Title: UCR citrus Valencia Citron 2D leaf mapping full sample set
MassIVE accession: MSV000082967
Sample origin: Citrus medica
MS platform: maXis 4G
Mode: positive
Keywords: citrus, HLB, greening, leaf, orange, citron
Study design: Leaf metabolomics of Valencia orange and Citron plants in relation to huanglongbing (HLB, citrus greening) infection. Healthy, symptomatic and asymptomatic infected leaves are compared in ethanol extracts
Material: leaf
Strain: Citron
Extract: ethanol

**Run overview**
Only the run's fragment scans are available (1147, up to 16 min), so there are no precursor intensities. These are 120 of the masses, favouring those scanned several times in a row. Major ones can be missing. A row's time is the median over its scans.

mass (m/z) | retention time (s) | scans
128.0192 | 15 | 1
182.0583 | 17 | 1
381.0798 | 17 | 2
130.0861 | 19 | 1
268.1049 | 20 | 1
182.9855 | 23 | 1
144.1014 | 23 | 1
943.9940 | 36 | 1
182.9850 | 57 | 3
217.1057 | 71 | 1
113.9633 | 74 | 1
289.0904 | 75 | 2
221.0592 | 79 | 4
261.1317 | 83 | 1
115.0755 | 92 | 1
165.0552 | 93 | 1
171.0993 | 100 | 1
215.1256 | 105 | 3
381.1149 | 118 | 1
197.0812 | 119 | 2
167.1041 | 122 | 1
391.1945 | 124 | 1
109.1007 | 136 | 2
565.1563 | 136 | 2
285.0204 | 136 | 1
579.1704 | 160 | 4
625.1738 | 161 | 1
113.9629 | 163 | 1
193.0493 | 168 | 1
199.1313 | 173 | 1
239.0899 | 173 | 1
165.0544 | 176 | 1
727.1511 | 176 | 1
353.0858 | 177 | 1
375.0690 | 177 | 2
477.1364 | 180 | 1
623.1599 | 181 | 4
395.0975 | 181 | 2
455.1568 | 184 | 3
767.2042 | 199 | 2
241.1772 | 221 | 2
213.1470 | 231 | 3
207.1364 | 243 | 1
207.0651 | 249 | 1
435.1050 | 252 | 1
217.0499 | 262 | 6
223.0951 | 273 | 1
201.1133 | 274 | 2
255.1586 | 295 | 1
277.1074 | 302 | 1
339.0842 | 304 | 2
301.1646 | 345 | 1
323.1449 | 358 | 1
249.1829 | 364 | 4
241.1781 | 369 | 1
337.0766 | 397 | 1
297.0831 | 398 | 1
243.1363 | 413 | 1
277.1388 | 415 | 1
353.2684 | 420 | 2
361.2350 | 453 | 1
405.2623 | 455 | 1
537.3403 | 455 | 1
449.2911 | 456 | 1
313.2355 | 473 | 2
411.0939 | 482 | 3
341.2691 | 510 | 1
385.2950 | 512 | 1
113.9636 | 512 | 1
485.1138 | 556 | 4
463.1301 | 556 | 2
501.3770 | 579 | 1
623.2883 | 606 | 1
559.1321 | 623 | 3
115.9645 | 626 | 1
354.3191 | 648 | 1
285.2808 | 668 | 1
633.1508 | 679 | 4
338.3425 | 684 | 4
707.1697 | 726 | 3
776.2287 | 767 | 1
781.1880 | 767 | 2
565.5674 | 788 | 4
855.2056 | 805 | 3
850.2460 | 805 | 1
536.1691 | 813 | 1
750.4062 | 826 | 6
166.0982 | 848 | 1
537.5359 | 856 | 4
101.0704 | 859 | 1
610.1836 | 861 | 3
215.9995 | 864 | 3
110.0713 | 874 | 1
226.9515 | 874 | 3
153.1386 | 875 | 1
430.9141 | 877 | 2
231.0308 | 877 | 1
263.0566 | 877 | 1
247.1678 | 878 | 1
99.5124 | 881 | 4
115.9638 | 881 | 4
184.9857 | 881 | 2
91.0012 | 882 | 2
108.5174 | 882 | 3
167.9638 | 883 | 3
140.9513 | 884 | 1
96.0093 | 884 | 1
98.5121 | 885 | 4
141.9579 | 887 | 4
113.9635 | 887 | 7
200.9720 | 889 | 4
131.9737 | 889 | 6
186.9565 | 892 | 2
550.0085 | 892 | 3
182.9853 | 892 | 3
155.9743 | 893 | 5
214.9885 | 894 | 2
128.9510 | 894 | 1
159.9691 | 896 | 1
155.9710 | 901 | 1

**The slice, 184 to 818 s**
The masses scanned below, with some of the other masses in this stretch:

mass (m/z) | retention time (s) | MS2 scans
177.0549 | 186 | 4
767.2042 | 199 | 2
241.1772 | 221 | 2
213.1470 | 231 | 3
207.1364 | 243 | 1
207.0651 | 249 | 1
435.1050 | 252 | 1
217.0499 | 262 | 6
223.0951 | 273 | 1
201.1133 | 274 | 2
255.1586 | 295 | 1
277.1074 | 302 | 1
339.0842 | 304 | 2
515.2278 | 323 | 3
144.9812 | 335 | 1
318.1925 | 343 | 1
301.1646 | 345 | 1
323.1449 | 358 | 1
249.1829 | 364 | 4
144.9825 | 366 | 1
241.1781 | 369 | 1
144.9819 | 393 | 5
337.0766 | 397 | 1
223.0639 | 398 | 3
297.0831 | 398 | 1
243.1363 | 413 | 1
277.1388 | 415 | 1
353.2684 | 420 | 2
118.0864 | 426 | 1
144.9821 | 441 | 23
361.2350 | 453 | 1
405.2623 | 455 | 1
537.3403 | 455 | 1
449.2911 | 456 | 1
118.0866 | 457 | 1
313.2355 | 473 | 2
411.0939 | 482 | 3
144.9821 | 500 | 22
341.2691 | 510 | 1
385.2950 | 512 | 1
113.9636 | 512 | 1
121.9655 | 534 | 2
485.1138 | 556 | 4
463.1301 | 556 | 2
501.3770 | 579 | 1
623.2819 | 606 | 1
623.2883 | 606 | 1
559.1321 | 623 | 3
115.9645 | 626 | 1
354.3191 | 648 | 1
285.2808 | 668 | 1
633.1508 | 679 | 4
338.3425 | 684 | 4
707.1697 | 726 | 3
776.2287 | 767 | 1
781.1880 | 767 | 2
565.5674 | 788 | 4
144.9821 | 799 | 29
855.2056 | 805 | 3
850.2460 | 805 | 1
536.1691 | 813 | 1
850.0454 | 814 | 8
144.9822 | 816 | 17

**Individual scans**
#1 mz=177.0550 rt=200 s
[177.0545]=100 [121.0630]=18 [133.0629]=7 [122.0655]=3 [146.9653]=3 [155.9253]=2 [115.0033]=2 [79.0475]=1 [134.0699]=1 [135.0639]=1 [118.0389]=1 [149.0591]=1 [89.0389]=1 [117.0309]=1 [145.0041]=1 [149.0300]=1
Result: The ion is C10H9O3+. A better scan would help confirm this.

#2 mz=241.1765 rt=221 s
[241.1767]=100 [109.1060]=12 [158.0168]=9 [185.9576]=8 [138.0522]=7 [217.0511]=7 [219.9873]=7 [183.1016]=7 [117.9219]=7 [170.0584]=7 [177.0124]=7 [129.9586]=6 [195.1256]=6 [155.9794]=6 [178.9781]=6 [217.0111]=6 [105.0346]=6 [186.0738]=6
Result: The ion is C12H26NaO3+. Another ion of the same compound would help confirm this.

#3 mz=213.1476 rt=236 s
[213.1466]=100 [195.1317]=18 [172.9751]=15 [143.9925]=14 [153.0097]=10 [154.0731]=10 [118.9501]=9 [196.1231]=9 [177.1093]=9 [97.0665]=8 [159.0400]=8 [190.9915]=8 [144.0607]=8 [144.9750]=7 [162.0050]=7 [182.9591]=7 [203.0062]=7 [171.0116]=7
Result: Best ion formula, uncertain: C12H21O3+. A better scan would help confirm this.

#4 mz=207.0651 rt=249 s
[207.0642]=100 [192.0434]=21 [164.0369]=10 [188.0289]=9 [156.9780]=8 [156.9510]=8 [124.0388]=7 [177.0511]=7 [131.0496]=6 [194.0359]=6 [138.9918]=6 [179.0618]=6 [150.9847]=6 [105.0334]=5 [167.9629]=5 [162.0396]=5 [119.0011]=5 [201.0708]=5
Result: The ion is C11H11O4+. A better scan would help confirm this.

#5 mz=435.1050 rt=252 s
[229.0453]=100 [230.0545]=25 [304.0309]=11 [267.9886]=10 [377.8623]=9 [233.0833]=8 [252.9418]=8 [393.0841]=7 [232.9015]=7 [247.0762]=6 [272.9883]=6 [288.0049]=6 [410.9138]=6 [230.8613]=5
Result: Best ion formula, uncertain: C22H20NaO8+.
Annotated peaks: 229.0453 = C11H10NaO4+

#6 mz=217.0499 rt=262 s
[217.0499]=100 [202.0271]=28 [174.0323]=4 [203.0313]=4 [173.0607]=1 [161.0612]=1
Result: [M+H]+ of C12H8O4; a weak lead is Isobergaptene, COc1cc2occc2c2oc(=O)ccc12 or something close to it. A better scan would help confirm this.

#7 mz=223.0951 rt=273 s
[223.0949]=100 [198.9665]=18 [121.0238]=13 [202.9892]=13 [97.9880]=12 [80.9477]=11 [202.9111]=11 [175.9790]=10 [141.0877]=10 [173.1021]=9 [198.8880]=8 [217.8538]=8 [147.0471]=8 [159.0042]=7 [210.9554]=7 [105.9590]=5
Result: The ion is C10H16NaO4+. Another ion of the same compound would help confirm this.

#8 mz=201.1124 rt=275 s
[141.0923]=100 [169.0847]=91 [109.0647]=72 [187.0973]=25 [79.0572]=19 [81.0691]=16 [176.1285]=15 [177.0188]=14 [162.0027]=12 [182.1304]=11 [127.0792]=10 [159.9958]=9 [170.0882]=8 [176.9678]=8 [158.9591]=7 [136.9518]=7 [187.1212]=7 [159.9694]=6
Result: Ion C10H17O4+, likely [M+H]+ of C10H16O4; structure open. A better scan would help confirm this.
Annotated peaks: 187.0973 = C9H15O4+ (CH2 lost) | 169.0847 = C9H13O3+ (CH4O lost) | 109.0647 = C7H9O+ (C3H8O3 lost) | 81.0691 = C6H9+
Candidates for C10H16O4 [M+H]+, with the chance of each: dimethyl cyclohexane-1,1-dicarboxylate, COC(=O)C1(C(=O)OC)CCCCC1 0.06 | dimethyl cyclohexanedicarboxylate, COC(=O)C1CCC(C(=O)OC)CC1 0.06 | none of these 0.88

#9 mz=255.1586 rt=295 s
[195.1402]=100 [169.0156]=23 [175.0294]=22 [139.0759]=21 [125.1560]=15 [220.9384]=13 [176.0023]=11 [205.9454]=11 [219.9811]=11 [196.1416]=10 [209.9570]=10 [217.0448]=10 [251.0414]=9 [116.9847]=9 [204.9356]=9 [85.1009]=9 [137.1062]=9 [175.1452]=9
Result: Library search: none. No confident formula.

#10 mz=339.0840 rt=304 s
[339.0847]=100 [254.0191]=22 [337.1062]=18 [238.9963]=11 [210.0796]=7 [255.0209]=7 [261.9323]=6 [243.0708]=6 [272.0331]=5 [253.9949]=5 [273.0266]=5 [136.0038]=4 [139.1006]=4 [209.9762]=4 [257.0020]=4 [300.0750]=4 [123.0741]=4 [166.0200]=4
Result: The ion is C17H16NaO6+.

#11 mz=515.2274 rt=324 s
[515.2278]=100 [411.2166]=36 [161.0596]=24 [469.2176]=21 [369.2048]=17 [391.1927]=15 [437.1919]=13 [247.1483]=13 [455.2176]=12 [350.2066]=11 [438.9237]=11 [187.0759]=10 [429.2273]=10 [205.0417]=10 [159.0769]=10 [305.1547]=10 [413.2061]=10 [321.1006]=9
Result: Best ion formula, uncertain: C28H35O9+.

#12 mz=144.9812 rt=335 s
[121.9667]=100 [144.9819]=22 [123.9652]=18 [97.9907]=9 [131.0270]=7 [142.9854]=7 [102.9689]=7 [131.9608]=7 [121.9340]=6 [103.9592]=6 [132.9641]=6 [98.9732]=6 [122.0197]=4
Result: Reads as inorganic or metal-containing ion.

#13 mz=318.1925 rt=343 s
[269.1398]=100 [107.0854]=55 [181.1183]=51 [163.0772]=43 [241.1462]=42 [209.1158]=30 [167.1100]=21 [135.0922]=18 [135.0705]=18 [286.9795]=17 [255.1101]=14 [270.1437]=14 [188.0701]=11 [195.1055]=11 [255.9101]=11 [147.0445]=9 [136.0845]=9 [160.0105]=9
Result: The ion is C15H28NO6+. A better scan would help confirm this. Much of the strong signal is not assigned to this ion.

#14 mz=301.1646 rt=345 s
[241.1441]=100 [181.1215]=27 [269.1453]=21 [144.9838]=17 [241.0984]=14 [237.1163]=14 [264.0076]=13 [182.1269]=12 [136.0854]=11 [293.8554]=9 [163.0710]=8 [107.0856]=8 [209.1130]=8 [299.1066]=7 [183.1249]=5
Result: Ion C15H25O6+, likely [M+H]+ of C15H24O6; structure open. A better scan would help confirm this.
Annotated peaks: 241.1441 = C13H21O4+ (C2H4O2 lost) | 181.1215 = C11H17O2+ | 107.0856 = C8H11+

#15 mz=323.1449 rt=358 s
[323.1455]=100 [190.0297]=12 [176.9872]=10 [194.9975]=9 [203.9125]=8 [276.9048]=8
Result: Best ion formula, uncertain: C15H24NaO6+. Another ion of the same compound would help confirm this.

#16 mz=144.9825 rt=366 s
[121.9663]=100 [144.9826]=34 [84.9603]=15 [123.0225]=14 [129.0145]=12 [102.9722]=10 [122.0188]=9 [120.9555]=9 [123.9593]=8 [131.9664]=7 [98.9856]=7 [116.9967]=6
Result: Best ion formula, uncertain: C5H2N2NaS+. A better scan would help confirm this. Much of the strong signal is not assigned to this ion.

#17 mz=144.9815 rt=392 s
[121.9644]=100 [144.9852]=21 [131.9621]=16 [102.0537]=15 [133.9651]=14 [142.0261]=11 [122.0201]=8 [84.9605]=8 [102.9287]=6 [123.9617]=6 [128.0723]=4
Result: Reads as inorganic or metal-containing ion.

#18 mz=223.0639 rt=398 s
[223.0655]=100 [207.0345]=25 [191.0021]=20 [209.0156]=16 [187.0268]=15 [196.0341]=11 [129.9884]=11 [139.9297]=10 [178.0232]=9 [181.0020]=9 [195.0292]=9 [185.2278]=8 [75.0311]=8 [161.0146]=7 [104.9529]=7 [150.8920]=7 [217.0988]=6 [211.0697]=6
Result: Reads as siloxane background ion. A better scan would help confirm this.

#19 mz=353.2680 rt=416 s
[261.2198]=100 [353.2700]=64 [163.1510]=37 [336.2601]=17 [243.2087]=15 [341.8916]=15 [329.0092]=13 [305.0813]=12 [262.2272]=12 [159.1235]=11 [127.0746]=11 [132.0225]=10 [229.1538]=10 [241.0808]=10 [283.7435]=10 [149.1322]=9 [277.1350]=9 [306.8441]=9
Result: Best ion formula, uncertain: C21H37O4+.
Annotated peaks: 353.2700 = precursor | 261.2198 = C18H29O+ (C3H8O3 lost) | 243.2087 = C18H27+ | 149.1322 = C11H17+ | 127.0746 = C7H11O2+

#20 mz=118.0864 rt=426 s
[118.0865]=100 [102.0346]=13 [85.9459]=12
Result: The ion is C5H12NO2+. A better scan would help confirm this.

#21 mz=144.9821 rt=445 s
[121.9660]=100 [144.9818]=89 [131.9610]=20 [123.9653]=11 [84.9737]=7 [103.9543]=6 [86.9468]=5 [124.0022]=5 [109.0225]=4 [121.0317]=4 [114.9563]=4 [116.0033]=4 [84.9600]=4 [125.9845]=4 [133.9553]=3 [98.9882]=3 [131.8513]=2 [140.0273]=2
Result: Reads as inorganic or metal-containing ion.

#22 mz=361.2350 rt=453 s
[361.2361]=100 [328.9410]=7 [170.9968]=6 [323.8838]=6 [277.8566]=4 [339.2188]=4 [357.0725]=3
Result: Best ion formula, uncertain: C20H34NaO4+. A better scan would help confirm this.

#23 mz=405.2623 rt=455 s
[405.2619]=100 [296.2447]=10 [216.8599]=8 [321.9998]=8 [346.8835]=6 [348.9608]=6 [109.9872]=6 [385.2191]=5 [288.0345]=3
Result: The ion is C22H38NaO5+. Another ion of the same compound would help confirm this.

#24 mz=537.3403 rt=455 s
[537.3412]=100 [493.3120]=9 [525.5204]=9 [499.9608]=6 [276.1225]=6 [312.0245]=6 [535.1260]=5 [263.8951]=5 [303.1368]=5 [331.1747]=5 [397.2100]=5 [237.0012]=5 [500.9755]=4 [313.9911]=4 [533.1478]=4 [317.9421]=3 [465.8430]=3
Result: The ion is C28H50NaO8+. Another ion of the same compound would help confirm this.

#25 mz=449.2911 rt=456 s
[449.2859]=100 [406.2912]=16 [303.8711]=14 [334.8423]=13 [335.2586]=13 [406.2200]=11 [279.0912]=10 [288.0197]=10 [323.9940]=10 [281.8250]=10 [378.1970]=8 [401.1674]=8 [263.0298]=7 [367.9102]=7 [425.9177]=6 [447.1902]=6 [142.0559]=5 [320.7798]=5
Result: Best ion formula, uncertain: C24H42NaO6+. Another ion of the same compound would help confirm this.

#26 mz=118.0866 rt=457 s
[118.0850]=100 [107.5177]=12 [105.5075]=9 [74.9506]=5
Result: Best ion formula, uncertain: C5H12NO2+. A better scan would help confirm this.

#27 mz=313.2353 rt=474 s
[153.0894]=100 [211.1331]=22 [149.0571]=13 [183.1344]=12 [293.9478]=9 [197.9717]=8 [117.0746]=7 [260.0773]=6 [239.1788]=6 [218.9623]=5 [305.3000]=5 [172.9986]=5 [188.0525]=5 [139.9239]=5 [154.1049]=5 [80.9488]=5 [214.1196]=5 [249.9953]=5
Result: Best ion formula, uncertain: C18H33O4+. A better scan would help confirm this.
Annotated peaks: 211.1331 = C12H19O3+ | 153.0894 = C9H13O2+

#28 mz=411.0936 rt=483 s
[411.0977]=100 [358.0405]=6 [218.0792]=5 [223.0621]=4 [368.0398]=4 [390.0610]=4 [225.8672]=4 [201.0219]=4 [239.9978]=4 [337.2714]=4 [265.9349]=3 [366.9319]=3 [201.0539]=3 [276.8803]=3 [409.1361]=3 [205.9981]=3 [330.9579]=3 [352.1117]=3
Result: Best ion formula, uncertain: C22H16N2NaO5+. A better scan would help confirm this.

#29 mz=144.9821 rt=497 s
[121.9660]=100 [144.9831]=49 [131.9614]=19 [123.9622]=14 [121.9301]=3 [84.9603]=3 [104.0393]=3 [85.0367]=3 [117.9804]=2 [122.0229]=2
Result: Reads as inorganic or metal-containing ion.

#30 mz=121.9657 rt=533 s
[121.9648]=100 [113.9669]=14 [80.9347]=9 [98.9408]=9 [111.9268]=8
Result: Reads as inorganic or metal-containing ion. A better scan would help confirm this.

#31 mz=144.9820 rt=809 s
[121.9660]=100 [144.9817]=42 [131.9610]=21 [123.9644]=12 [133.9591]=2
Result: Reads as inorganic or metal-containing ion.

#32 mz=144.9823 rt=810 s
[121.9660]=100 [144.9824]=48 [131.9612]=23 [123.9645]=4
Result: Reads as inorganic or metal-containing ion.

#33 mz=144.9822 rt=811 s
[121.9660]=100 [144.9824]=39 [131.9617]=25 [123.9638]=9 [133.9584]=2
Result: Reads as inorganic or metal-containing ion.

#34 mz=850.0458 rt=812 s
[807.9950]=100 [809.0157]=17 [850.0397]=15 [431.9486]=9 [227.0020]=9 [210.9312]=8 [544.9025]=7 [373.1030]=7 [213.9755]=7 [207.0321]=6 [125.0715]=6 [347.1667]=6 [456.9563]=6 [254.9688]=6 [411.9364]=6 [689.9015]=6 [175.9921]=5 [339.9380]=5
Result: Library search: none. No confident formula. Neutral losses: C3H6 to 807.9950.

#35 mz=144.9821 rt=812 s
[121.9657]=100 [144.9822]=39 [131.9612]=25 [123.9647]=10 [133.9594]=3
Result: Reads as inorganic or metal-containing ion.

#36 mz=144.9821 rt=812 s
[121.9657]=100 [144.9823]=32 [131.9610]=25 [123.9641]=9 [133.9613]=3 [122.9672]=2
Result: Reads as inorganic or metal-containing ion.

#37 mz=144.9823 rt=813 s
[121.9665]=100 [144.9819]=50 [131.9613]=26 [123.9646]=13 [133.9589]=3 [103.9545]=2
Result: Reads as inorganic or metal-containing ion.

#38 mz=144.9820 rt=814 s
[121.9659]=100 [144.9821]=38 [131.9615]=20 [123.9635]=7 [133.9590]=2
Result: Reads as inorganic or metal-containing ion.

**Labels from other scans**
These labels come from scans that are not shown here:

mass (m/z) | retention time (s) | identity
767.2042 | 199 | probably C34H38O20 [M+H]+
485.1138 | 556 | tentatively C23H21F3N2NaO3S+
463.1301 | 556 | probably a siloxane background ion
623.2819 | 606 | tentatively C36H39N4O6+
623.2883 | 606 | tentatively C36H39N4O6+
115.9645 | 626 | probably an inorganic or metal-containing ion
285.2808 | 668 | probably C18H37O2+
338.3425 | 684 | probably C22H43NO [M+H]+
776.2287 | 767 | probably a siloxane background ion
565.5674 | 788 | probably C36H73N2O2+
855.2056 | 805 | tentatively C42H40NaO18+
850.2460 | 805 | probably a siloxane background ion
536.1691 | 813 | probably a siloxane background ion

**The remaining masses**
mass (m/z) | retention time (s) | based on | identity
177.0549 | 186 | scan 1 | probably C10H9O3+
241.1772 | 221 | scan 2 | probably C12H26NaO3+
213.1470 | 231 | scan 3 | tentatively C12H21O3+
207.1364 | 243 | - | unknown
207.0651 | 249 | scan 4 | probably C11H11O4+
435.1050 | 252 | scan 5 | tentatively C22H20NaO8+
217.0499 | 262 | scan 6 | tentatively Isobergaptene or an isomer, C12H8O4 [M+H]+
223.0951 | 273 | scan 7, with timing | probably [M+Na]+ of the molecule that gives 201.1133 (C10H16O4)
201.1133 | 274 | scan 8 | probably C10H16O4 [M+H]+
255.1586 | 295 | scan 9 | unknown
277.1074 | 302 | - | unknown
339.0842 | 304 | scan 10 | probably C17H16NaO6+
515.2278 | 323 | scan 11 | tentatively C28H35O9+
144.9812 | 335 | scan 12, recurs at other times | probably an inorganic or metal-containing ion (perhaps background, or a peak's tail)
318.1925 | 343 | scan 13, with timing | probably [M+NH4]+ of the molecule that gives 301.1646 (C15H24O6)
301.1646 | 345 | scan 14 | probably C15H24O6 [M+H]+
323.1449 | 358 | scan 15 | tentatively C15H24NaO6+
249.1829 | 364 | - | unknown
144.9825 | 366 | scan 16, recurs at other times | tentatively C5H2N2NaS+ (the spectrum may be mixed) (perhaps background, or a peak's tail)
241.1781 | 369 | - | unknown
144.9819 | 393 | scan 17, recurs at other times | probably an inorganic or metal-containing ion (perhaps background, or a peak's tail)
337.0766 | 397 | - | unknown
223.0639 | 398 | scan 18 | probably a siloxane background ion
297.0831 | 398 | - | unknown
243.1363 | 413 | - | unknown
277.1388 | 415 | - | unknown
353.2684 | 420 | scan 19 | tentatively C21H37O4+
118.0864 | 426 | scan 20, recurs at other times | probably C5H12NO2+ (perhaps background, or a peak's tail)
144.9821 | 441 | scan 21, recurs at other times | probably an inorganic or metal-containing ion (perhaps background, or a peak's tail)
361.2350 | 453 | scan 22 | tentatively C20H34NaO4+
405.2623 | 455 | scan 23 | probably C22H38NaO5+
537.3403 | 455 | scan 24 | probably C28H50NaO8+
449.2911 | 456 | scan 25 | tentatively C24H42NaO6+
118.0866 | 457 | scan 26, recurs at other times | tentatively C5H12NO2+ (perhaps background, or a peak's tail)
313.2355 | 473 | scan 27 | tentatively C18H33O4+
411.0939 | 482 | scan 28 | tentatively C22H16N2NaO5+
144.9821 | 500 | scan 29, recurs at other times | probably an inorganic or metal-containing ion (perhaps background, or a peak's tail)
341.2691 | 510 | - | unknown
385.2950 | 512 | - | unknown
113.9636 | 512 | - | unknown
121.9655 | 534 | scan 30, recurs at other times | probably an inorganic or metal-containing ion (perhaps background, or a peak's tail)
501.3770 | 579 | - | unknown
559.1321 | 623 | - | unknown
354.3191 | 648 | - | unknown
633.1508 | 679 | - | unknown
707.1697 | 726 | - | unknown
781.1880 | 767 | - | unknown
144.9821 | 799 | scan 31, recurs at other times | probably an inorganic or metal-containing ion (perhaps background, or a peak's tail)
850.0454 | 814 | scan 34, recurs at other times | unknown (perhaps background, or a peak's tail)
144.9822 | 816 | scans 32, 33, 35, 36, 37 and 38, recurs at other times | probably an inorganic or metal-containing ion (perhaps background, or a peak's tail)

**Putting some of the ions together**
- At 274 s, 2 masses probably come from one molecule, C10H16O4: 201.1133 [M+H]+ and 223.0951 [M+Na]+.
- At 345 s, 2 masses probably come from one molecule, C15H24O6: 301.1646 [M+H]+ and 318.1925 [M+NH4]+.